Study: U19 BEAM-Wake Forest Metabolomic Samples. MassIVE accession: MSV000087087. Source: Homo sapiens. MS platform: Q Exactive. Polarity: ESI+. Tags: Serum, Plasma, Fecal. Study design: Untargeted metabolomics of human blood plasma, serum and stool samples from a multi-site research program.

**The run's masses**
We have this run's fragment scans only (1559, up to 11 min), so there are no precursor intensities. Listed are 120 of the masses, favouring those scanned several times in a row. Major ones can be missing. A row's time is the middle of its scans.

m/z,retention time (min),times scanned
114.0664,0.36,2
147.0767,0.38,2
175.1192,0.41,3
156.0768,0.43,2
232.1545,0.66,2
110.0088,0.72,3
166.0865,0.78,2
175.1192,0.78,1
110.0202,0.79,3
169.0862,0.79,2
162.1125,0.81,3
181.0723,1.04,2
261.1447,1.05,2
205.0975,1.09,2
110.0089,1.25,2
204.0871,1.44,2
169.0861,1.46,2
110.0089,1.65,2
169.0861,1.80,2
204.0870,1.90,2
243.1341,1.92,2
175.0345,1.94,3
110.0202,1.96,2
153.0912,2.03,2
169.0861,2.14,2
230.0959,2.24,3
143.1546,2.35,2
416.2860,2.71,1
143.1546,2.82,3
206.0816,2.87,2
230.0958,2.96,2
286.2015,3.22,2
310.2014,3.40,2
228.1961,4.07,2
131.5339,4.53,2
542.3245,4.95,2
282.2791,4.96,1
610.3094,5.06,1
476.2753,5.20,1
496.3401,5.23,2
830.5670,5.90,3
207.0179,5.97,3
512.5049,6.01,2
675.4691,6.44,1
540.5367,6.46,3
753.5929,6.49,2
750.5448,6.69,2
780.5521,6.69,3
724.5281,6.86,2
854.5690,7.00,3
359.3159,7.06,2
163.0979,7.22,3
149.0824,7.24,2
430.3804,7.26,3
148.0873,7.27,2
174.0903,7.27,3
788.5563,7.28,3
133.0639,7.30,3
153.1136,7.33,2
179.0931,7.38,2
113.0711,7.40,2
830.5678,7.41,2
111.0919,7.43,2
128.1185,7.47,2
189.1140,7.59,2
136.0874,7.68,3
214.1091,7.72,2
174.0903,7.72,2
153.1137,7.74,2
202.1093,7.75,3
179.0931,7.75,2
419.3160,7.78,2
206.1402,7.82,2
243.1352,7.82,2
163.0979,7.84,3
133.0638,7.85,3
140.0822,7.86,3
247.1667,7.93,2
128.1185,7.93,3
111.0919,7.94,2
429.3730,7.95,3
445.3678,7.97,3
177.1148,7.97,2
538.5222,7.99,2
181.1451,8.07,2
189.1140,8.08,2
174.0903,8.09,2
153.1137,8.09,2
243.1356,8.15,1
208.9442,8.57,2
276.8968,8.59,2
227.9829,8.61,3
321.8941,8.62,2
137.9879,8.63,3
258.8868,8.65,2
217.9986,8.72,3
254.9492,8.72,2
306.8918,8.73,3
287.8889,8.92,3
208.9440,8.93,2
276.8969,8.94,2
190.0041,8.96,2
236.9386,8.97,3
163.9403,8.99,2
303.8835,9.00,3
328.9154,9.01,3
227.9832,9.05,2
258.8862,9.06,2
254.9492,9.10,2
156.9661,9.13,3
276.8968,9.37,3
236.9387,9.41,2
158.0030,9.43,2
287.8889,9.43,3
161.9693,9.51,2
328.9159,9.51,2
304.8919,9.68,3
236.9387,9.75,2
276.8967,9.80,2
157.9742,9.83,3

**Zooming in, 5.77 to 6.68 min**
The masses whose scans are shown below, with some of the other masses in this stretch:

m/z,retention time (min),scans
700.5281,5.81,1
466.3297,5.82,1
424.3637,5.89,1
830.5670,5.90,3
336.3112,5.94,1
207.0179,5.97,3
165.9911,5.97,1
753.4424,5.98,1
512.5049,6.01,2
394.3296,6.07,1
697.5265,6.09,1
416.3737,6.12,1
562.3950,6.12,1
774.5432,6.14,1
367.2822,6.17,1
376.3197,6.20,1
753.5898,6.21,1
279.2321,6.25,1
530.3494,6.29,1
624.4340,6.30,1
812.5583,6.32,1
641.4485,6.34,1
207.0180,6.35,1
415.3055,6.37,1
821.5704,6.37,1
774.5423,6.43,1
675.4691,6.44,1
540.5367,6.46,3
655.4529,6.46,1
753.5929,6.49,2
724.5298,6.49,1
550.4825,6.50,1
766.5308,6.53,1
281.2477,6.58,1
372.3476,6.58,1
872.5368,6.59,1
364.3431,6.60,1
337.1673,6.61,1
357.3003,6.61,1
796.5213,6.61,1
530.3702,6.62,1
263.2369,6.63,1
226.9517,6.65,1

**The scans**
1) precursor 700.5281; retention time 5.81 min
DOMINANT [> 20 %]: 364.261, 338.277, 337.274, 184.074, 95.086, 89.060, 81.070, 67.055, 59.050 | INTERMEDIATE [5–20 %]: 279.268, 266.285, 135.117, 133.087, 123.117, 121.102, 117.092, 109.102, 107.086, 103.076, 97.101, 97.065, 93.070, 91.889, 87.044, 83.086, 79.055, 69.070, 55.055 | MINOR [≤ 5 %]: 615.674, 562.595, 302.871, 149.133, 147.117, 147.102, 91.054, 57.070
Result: Ion formula C39H75NO7P+; adduct and structure open. Estimated probability 0.99. Class: Glycerophospholipids.
Assigned peaks: 364.261 C18H39NO4P+ | 337.274 C21H37O3+ | 279.268 C19H35O+ | 266.285 C18H36N+ | 184.074 C5H15NO4P+ | 149.133 C11H17+ | 147.117 C11H15+ | 147.102 C7H15O3+ | 135.117 C10H15+ | 123.117 C9H15+ | 121.102 C9H13+ | 117.092 C6H13O2+ | 109.102 C8H13+ | 107.086 C8H11+ | 103.076 C5H11O2+ | 97.101 C7H13+ | 97.065 C6H9O+ | 95.086 C7H11+ | 93.070 C7H9+ | 91.054 C7H7+ | 87.044 C4H7O2+ | 83.086 C6H11+ | 81.070 C6H9+ | 79.055 C6H7+ | 69.070 C5H9+ | 67.055 C5H7+ | 59.050 C3H7O+ | 55.055 C4H7+

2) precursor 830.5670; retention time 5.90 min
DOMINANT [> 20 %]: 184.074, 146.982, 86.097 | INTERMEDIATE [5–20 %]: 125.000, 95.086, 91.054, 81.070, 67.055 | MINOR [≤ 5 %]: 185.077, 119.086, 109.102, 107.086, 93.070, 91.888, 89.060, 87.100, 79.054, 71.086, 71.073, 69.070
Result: Ion formula C46H82NNaO8P+; adduct and structure open. Estimated probability 0.92. Class: Glycerophospholipids.
Assigned peaks: 146.982 C2H5NaO4P+ | 109.102 C8H13+ | 95.086 C7H11+ | 93.070 C7H9+ | 91.054 C7H7+ | 86.097 C5H12N+ | 81.070 C6H9+ | 69.070 C5H9+ | 67.055 C5H7+

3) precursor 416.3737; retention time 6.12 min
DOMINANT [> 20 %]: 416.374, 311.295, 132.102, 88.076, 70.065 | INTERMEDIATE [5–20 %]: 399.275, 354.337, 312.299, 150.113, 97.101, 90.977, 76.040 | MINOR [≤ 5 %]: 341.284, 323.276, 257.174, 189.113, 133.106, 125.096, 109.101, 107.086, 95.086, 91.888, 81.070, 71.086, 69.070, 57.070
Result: Ion C24H50NO4+, likely [M+H]+ of C24H49NO4; structure open. Estimated probability 0.96.
Structure candidates for C24H49NO4 [M+H]+, most likely first: CCCCCCCCCCCCCCCCCC(=O)OCCN(CCO)CCO: 0.21 | not listed: 0.79
Assigned peaks: 416.374 C24H50NO4+ precursor | 354.337 C22H44NO2+ loss of C2H6O2 | 311.295 C20H39O2+ | 150.113 C6H16NO3+ | 132.102 C6H14NO2+ | 125.096 C8H13O+ | 97.101 C7H13+ | 88.076 C4H10NO+ | 81.070 C6H9+ | 76.040 C2H6NO2+ | 70.065 C4H8N+ | 57.070 C4H9+

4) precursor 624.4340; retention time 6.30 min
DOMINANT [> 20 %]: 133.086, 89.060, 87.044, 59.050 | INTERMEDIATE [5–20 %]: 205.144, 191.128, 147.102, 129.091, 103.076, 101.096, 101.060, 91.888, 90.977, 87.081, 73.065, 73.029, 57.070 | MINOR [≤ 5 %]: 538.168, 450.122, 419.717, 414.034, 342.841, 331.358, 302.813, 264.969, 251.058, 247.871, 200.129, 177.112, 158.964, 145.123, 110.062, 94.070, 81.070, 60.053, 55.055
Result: Fragments with one fitting formula: 147.102 C7H15O3+, 133.086 C6H13O3+, 129.091 C7H13O2+, 103.076 C5H11O2+, 101.096 C6H13O+, 101.060 C5H9O2+, 89.060 C4H9O2+, 87.081 C5H11O+, 87.044 C4H7O2+, 73.065 C4H9O+, 73.029 C3H5O2+, 59.050 C3H7O+, 57.070 C4H9+. Formula candidates: C31H62NO11+, score 0.17. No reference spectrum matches.

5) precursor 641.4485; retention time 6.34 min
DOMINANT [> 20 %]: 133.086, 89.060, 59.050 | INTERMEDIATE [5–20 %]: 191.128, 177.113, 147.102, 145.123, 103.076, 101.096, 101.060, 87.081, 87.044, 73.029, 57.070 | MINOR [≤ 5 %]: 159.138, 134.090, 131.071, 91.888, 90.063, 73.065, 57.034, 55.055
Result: Tentative composition C32H65O12+. Estimated probability 0.81.
Assigned peaks: 191.128 C9H19O4+ | 177.113 C8H17O4+ | 159.138 C9H19O2+ | 147.102 C7H15O3+ | 145.123 C8H17O2+ | 133.086 C6H13O3+ | 103.076 C5H11O2+ | 101.096 C6H13O+ | 101.060 C5H9O2+ | 89.060 C4H9O2+ | 87.081 C5H11O+ | 87.044 C4H7O2+ | 73.065 C4H9O+ | 73.029 C3H5O2+ | 59.050 C3H7O+ | 57.070 C4H9+ | 55.055 C4H7+

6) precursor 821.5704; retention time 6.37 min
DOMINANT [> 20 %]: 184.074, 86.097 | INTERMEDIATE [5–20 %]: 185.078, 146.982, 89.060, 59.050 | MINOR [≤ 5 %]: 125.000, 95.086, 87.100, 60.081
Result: Fragments with one fitting formula: 89.060 C4H9O2+, 86.097 C5H12N+, 59.050 C3H7O+. Formula: undetermined. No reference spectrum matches.

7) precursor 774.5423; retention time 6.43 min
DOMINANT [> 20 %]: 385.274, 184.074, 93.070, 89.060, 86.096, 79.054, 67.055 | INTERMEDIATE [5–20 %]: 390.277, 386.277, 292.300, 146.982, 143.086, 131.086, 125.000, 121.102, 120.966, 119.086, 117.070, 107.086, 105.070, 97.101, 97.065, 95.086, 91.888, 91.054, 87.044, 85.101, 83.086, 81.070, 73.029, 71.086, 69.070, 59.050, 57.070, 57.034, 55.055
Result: Tentative composition C45H77NO7P+. Estimated probability 0.76. Class: Glycerophospholipids.
Assigned peaks: 390.277 C20H41NO4P+ | 385.274 C25H37O3+ | 292.300 C20H38N+ | 184.074 C5H15NO4P+ | 143.086 C11H11+ | 131.086 C10H11+ | 125.000 C2H6O4P+ | 121.102 C9H13+ | 119.086 C9H11+ | 117.070 C9H9+ | 107.086 C8H11+ | 105.070 C8H9+ | 97.101 C7H13+ | 97.065 C6H9O+ | 95.086 C7H11+ | 93.070 C7H9+ | 91.054 C7H7+ | 87.044 C4H7O2+ | 86.096 C5H12N+ | 85.101 C6H13+ | 83.086 C6H11+ | 81.070 C6H9+ | 79.054 C6H7+ | 73.029 C3H5O2+ | 71.086 C5H11+ | 69.070 C5H9+ | 67.055 C5H7+ | 59.050 C3H7O+ | 57.070 C4H9+ | 57.034 C3H5O+ | 55.055 C4H7+

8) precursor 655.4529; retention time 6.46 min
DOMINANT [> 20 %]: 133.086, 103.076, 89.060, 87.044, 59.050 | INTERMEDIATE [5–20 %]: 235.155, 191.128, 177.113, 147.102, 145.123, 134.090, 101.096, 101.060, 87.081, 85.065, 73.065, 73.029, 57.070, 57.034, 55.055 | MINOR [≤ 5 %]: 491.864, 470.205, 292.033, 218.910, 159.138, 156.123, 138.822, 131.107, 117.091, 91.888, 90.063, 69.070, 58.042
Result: Fragments with one fitting formula: 147.102 C7H15O3+, 145.123 C8H17O2+, 133.086 C6H13O3+, 103.076 C5H11O2+, 101.096 C6H13O+, 101.060 C5H9O2+, 89.060 C4H9O2+, 87.081 C5H11O+, 87.044 C4H7O2+, 85.065 C5H9O+, 73.065 C4H9O+, 73.029 C3H5O2+, 59.050 C3H7O+, 57.070 C4H9+, 57.034 C3H5O+, 55.055 C4H7+. Formula: undetermined. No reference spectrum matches.

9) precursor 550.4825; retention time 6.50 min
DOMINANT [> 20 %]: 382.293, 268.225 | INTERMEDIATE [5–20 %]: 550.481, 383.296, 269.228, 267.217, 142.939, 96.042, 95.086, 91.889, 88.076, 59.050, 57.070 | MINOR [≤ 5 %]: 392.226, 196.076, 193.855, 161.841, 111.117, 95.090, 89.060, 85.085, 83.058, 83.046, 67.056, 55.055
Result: Fragments with one fitting formula: 95.086 C7H11+, 88.076 C4H10NO+, 59.050 C3H7O+, 57.070 C4H9+. Formula: undetermined. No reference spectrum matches.

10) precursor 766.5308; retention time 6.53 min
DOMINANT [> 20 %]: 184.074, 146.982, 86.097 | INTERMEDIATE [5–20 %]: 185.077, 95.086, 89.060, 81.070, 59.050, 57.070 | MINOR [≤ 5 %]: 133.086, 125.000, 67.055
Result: Fragments with one fitting formula: 95.086 C7H11+, 89.060 C4H9O2+, 86.097 C5H12N+, 81.070 C6H9+, 59.050 C3H7O+, 57.070 C4H9+. Formula: undetermined. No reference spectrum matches.

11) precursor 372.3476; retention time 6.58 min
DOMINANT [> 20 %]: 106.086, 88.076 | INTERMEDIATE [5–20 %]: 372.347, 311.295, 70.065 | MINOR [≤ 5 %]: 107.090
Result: [M+H]+ of C22H45NO3; probably N,N-bis(2-hydroxyethyl)octadecanamide, CCCCCCCCCCCCCCCCCC(=O)N(CCO)CCO or a near isomer. Estimated probability 0.77. Class: Fatty Acyls.
Assigned peaks: 372.347 C22H46NO3+ precursor | 311.295 C20H39O2+ loss of C2H7NO | 106.086 C4H12NO2+ | 88.076 C4H10NO+ | 70.065 C4H8N+

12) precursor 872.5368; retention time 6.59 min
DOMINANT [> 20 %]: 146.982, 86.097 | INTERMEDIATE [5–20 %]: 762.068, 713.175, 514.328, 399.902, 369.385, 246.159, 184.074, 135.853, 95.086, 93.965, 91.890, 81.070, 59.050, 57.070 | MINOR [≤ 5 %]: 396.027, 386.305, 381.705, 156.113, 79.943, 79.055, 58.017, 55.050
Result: Tentative composition C43H79NNaO15+. Another ion of the same compound would help confirm this. Some main peaks are unassigned, so the spectrum may be mixed.

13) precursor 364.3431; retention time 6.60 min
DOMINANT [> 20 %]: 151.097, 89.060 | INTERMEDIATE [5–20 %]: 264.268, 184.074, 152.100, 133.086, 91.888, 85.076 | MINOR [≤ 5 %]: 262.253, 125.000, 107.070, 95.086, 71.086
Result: Tentatively 2-[2-(2-tetradecoxyethoxy)ethoxy]ethanol, CCCCCCCCCCCCCCOCCOCCOCCO or a related isomer (C20H42O4, [M+NH4]+). Estimated probability 0.57. Class: Organooxygen compounds.
Assigned peaks: 264.268 C18H34N+ | 151.097 C6H15O4+ | 107.070 C4H11O3+

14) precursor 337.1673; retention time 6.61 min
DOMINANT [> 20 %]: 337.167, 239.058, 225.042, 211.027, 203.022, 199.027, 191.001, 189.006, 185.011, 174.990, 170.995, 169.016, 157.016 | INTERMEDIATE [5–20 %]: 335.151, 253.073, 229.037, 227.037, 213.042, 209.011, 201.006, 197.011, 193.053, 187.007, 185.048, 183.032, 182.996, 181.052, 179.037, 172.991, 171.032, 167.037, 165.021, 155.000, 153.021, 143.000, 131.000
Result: Reads as metal adduct ion. Estimated probability 0.88.

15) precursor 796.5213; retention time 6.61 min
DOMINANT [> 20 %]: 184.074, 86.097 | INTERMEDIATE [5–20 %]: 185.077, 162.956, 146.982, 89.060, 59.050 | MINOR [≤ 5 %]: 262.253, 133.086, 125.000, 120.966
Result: Fragments with one fitting formula: 89.060 C4H9O2+, 86.097 C5H12N+, 59.050 C3H7O+. Formula: undetermined. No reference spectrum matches.

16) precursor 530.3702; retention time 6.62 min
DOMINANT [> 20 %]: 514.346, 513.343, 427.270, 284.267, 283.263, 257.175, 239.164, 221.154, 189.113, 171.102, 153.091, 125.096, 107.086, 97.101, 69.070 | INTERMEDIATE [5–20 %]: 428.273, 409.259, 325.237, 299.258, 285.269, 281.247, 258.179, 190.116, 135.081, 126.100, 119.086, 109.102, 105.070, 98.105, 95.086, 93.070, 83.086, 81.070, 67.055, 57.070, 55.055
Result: Mass differences fit NH3 to 513.343. Fragments with one fitting formula: 171.102 C9H15O3+, 135.081 C9H11O+, 125.096 C8H13O+, 119.086 C9H11+, 109.102 C8H13+, 107.086 C8H11+, 105.070 C8H9+, 97.101 C7H13+, 95.086 C7H11+, 93.070 C7H9+, 83.086 C6H11+, 81.070 C6H9+, 69.070 C5H9+, 67.055 C5H7+, 57.070 C4H9+, 55.055 C4H7+. Formula candidates: C28H52NO8+, score 0.43. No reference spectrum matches.

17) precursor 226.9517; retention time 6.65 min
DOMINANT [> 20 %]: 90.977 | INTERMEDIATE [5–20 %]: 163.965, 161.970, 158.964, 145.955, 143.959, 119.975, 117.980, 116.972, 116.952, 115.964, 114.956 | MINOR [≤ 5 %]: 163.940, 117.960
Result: Reads as salt cluster ion. Estimated probability 0.80.

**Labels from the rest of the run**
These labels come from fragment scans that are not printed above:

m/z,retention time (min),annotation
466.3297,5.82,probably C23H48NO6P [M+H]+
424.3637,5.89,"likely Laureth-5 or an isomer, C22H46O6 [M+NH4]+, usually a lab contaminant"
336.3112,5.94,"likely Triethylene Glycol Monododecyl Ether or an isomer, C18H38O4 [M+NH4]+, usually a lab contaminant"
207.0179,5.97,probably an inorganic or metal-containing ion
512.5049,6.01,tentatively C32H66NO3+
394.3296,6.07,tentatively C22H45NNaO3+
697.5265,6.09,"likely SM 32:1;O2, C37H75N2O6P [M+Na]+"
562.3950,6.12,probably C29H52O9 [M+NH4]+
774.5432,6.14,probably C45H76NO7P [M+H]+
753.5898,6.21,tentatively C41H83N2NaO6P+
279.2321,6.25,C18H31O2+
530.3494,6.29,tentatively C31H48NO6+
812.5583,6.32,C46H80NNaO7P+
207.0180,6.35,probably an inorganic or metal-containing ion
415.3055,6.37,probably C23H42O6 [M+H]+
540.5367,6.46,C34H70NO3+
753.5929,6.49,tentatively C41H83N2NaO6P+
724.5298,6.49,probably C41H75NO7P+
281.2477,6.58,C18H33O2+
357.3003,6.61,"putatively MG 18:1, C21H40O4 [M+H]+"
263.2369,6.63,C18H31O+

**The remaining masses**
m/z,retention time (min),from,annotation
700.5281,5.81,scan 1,C39H75NO7P+
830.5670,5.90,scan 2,C46H82NNaO8P+
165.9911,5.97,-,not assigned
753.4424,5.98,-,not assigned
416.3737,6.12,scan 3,probably C24H49NO4 [M+H]+
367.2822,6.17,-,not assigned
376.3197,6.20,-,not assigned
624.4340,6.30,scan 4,not assigned
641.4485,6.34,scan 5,tentatively C32H65O12+
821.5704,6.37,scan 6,not assigned
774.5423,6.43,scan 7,tentatively C45H77NO7P+
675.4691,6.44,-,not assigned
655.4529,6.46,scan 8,not assigned
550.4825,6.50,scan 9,not assigned
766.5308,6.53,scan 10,not assigned
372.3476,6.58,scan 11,"likely N,N-bis(2-hydroxyethyl)octadecanamide or an isomer, C22H45NO3 [M+H]+, usually a lab contaminant"
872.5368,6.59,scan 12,tentatively C43H79NNaO15+ (the spectrum may be mixed)
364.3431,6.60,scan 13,"tentatively 2-[2-(2-tetradecoxyethoxy)ethoxy]ethanol or an isomer, C20H42O4 [M+NH4]+, usually a lab contaminant"
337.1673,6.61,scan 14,probably a metal adduct ion
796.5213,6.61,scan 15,not assigned
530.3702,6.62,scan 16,not assigned
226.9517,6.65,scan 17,probably a salt cluster ion